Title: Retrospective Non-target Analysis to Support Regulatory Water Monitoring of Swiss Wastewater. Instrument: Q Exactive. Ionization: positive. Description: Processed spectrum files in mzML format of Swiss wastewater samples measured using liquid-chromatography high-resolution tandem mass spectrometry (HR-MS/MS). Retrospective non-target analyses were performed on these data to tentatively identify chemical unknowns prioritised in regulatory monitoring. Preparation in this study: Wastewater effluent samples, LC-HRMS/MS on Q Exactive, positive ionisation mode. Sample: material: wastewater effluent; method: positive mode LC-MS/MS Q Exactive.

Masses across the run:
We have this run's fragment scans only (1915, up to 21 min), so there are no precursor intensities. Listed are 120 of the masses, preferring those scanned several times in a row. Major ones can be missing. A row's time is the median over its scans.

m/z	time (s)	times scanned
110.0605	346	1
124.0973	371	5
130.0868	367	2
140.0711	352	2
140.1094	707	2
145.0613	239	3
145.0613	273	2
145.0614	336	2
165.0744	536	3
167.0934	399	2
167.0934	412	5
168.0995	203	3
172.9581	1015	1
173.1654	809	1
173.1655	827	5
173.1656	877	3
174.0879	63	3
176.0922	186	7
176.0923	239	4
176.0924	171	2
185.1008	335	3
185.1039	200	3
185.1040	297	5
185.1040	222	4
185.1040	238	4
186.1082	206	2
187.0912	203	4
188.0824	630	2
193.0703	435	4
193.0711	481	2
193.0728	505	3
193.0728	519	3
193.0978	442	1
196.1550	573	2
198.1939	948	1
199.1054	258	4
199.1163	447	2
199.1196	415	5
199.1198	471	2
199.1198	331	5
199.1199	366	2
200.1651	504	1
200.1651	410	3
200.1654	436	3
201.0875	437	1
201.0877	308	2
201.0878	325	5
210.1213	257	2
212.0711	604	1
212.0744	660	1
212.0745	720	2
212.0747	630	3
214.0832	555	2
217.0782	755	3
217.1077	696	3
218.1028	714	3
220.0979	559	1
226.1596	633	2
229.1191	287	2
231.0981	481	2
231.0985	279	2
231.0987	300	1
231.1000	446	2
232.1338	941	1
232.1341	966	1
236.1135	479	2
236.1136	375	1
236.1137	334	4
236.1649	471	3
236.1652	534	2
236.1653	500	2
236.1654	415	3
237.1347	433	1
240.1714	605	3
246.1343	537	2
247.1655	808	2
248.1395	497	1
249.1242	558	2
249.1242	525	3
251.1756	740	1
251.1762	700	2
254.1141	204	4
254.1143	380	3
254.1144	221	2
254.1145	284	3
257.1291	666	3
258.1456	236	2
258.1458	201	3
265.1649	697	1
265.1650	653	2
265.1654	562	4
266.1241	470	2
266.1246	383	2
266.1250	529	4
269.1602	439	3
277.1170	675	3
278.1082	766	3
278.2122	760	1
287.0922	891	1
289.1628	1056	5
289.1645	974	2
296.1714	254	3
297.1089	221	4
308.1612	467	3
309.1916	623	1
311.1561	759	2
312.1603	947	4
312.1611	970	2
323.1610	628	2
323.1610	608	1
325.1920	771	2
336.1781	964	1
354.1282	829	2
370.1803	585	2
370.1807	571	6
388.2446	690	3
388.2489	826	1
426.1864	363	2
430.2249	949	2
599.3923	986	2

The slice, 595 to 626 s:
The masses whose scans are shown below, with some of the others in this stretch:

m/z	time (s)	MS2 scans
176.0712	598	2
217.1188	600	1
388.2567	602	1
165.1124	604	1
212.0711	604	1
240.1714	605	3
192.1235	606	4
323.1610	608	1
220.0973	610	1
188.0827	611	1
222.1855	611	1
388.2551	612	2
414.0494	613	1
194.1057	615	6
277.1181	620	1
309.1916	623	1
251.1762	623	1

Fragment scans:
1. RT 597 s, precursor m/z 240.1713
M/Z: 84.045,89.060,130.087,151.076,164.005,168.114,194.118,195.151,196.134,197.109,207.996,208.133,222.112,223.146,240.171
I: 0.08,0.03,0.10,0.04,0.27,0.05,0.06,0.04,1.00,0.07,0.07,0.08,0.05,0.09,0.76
Ion formula C12H22N3O2+; adduct and structure open.
Peaks:
  84.045 C4H6NO+ (loss of C8H16N2O)
  130.087 C6H12NO2+ (loss of C6H10N2)
  151.076 C9H11O2+ (loss of C3H11N3)
  168.114 C8H14N3O+ (loss of C4H8O)
  194.118 C11H16NO2+ (loss of CH6N2)
  195.151 C11H19N2O+ (loss of CH3NO)
  196.134 C11H18NO2+ (loss of CH4N2)
  240.171 C12H22N3O2+ precursor

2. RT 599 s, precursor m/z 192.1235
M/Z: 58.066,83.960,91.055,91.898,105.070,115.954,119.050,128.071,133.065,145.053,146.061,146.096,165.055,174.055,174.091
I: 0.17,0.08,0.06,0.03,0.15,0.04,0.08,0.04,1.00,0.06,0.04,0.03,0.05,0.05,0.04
Tentative composition C8H18NO4+. This spectrum alone may not be enough to confirm it.

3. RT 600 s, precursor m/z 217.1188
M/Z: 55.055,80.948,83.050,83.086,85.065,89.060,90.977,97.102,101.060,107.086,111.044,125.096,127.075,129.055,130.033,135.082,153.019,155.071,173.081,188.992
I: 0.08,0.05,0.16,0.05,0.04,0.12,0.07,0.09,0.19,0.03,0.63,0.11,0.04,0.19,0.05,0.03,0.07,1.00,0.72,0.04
Low-mass fragments fit 173.081 C8H13O4+, 155.071 C8H11O3+, 129.055 C6H9O3+, 125.096 C8H13O+, 111.044 C6H7O2+, 101.060 C5H9O2+, 97.102 C7H13+, 89.060 C4H9O2+, 83.086 C6H11+, 83.050 C5H7O+, 55.055 C4H7+.

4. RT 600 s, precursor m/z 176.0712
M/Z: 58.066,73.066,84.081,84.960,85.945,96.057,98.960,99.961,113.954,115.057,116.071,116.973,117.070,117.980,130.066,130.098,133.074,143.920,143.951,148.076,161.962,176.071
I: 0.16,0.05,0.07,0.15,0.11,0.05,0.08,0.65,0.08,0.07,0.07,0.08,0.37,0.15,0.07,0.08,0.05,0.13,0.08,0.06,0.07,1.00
Tentative composition C10H10NO2+. This spectrum alone may not be enough to confirm it.

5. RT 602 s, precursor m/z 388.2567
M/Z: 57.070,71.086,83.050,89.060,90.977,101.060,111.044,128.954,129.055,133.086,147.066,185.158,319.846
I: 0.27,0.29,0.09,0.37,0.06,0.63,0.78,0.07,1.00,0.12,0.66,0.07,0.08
Likely magnesium adduct ion: MgC18H38NO6+.

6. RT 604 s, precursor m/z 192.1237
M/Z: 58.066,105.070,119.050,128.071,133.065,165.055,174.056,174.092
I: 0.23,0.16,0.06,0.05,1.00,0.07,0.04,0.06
Tentative composition C8H18NO4+. This spectrum alone may not be enough to confirm it.

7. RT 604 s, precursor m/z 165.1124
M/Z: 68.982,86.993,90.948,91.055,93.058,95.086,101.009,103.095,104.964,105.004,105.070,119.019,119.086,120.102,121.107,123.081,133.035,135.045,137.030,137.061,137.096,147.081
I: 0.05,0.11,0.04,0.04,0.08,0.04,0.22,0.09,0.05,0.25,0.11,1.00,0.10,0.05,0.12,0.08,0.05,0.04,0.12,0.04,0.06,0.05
Tentative composition C7H17O4+. This spectrum alone may not be enough to confirm it.

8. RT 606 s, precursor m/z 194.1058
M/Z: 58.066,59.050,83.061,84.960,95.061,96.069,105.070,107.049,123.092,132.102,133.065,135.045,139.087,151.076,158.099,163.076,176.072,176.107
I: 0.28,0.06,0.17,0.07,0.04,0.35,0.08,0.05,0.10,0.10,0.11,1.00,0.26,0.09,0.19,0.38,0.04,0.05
Low-mass fragments fit 151.076 C9H11O2+, 139.087 C7H11N2O+, 123.092 C7H11N2+, 83.061 C4H7N2+, 59.050 C3H7O+, 58.066 C3H8N+.

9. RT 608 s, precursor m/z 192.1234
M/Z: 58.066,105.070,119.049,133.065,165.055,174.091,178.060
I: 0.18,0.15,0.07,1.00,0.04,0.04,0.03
Tentative composition C8H18NO4+. This spectrum alone may not be enough to confirm it.

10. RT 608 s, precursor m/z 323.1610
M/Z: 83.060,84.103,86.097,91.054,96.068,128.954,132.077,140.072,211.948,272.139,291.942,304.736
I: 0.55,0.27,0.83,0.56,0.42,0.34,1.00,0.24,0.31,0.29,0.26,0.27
Low-mass fragments fit 91.054 C7H7+, 86.097 C5H12N+, 83.060 C4H7N2+. Commonly read as 91.054 (benzyl or tropylium), 86.097 (leucine or isoleucine immonium), though other structures fit.

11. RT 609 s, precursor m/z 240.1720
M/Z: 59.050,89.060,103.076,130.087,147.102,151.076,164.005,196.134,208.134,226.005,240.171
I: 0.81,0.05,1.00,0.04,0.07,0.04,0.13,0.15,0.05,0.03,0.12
Ion formula C12H22N3O2+; adduct and structure open. A better scan would help confirm this.
Peaks:
  59.050 C3H7O+ (loss of C9H15N3O)
  103.076 C5H11O2+ (loss of C7H11N3)
  196.134 C11H18NO2+ (loss of CH4N2)
  240.171 C12H22N3O2+ precursor

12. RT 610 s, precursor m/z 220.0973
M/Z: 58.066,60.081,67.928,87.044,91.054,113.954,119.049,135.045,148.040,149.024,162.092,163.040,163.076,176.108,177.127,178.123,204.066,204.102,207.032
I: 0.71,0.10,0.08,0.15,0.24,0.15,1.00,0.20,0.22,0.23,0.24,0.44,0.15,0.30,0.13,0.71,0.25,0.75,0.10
Ion formula C12H14NO3+; adduct and structure open.
Peaks:
  58.066 C3H8N+ (loss of C9H6O3)
  87.044 C4H7O2+ (loss of C8H7NO)
  91.054 C7H7+ (loss of C5H7NO3)
  119.049 C8H7O+ (loss of C4H7NO2)
  135.045 C8H7O2+ (loss of C4H7NO)
  148.040 C8H6NO2+ (loss of C4H8O)
  149.024 C8H5O3+ (loss of C4H9N)
  162.092 C10H12NO+ (loss of C2H2O2)
  163.040 C9H7O3+ (loss of C3H7N)
  163.076 C10H11O2+ (loss of C2H3NO)
  176.108 C11H14NO+ (loss of CO2)
  204.066 C11H10NO3+ (loss of CH4)

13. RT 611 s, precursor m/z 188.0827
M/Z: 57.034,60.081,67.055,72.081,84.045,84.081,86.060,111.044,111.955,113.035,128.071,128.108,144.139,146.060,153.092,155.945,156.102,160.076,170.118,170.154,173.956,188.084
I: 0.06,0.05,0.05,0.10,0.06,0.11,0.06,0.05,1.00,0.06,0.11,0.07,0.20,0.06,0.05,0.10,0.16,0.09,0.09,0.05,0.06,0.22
Low-mass fragments fit 153.092 C9H13O2+, 146.060 C9H8NO+, 128.108 C7H14NO+, 86.060 C4H8NO+, 84.081 C5H10N+, 84.045 C4H6NO+, 72.081 C4H10N+, 57.034 C3H5O+.

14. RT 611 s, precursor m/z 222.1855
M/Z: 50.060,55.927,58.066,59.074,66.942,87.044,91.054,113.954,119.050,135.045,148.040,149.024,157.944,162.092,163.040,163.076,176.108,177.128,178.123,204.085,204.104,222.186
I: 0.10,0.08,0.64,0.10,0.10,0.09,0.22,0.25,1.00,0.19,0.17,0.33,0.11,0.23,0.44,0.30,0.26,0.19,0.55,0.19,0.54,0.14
Ion C14H24NO+, likely [M+H]+ of C14H23NO; structure open.

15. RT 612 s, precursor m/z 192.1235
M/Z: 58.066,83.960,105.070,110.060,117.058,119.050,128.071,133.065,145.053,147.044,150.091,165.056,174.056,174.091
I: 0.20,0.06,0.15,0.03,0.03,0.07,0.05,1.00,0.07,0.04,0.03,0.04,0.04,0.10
Tentative composition C8H18NO4+. This spectrum alone may not be enough to confirm it.

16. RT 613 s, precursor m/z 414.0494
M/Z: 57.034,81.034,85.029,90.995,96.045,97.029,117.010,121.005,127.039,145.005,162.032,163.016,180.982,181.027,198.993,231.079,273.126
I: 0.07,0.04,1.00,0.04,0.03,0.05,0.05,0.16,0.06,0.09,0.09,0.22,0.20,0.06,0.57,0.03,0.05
[M+NH4]+ of C12H19Cl3O8. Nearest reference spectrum Sucralose, OCC1OC(OC2(CCl)OC(CCl)C(O)C2O)C(O)C(O)C1Cl; the fit is partial, so an isomer is as likely.
Peaks:
  85.029 C4H5O2+
  121.005 C4H6ClO2+
  127.039 C6H7O3+
  145.005 C6H6ClO2+
  162.032 C6H9ClNO2+
  163.016 C6H8ClO3+
  180.982 C6H7Cl2O2+
  198.993 C6H9Cl2O3+

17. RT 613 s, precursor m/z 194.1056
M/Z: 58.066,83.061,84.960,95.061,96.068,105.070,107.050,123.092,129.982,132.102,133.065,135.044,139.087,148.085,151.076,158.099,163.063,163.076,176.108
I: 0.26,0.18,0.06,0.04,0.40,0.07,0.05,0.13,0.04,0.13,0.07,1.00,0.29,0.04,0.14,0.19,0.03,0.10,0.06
Low-mass fragments fit 139.087 C7H11N2O+, 123.092 C7H11N2+, 83.061 C4H7N2+, 58.066 C3H8N+.

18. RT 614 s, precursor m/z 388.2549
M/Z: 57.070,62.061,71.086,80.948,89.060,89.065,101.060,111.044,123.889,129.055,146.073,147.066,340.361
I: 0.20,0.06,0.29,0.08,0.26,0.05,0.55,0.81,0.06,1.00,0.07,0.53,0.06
Likely magnesium adduct ion: MgC18H38NO6+.

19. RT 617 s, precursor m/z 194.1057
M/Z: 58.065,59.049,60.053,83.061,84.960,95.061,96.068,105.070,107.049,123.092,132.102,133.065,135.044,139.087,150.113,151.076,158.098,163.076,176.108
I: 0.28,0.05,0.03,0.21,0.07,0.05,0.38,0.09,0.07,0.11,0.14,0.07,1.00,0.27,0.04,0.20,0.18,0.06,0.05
Low-mass fragments fit 151.076 C9H11O2+, 139.087 C7H11N2O+, 123.092 C7H11N2+, 83.061 C4H7N2+, 58.065 C3H8N+.

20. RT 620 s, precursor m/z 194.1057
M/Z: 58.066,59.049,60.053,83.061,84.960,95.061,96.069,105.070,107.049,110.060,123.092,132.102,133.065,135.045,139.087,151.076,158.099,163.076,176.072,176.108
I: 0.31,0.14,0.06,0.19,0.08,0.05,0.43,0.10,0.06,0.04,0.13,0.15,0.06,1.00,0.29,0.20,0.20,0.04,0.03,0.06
Low-mass fragments fit 151.076 C9H11O2+, 139.087 C7H11N2O+, 123.092 C7H11N2+, 83.061 C4H7N2+, 59.049 C3H7O+, 58.066 C3H8N+.

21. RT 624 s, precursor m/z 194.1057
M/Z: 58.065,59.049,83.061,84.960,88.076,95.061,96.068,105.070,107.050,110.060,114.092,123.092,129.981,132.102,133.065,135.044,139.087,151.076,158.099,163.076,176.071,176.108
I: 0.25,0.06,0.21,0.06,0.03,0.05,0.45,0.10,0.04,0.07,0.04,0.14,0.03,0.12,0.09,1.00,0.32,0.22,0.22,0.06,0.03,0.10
Low-mass fragments fit 139.087 C7H11N2O+, 123.092 C7H11N2+, 83.061 C4H7N2+, 59.049 C3H7O+, 58.065 C3H8N+.

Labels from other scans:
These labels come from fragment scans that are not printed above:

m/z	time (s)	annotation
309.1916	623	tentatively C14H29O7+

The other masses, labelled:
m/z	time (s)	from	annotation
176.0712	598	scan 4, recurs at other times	tentatively C10H10NO2+ (perhaps background, or a peak's tail)
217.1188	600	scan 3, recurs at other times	unassigned (perhaps background, or a peak's tail)
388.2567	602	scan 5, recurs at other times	probably a magnesium adduct ion (perhaps background, or a peak's tail)
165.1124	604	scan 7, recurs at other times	tentatively C7H17O4+ (perhaps background, or a peak's tail)
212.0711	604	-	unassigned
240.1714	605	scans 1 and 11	C12H22N3O2+
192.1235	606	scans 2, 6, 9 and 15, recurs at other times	tentatively C8H18NO4+ (perhaps background, or a peak's tail)
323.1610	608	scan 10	unassigned
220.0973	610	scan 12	C12H14NO3+
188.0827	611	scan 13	unassigned
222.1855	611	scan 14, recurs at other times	probably C14H23NO [M+H]+ (perhaps background, or a peak's tail)
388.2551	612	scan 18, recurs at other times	probably a magnesium adduct ion (perhaps background, or a peak's tail)
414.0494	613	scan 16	tentatively Sucralose or an isomer, C12H19Cl3O8 [M+NH4]+
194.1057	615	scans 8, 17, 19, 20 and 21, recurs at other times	unassigned (perhaps background, or a peak's tail)
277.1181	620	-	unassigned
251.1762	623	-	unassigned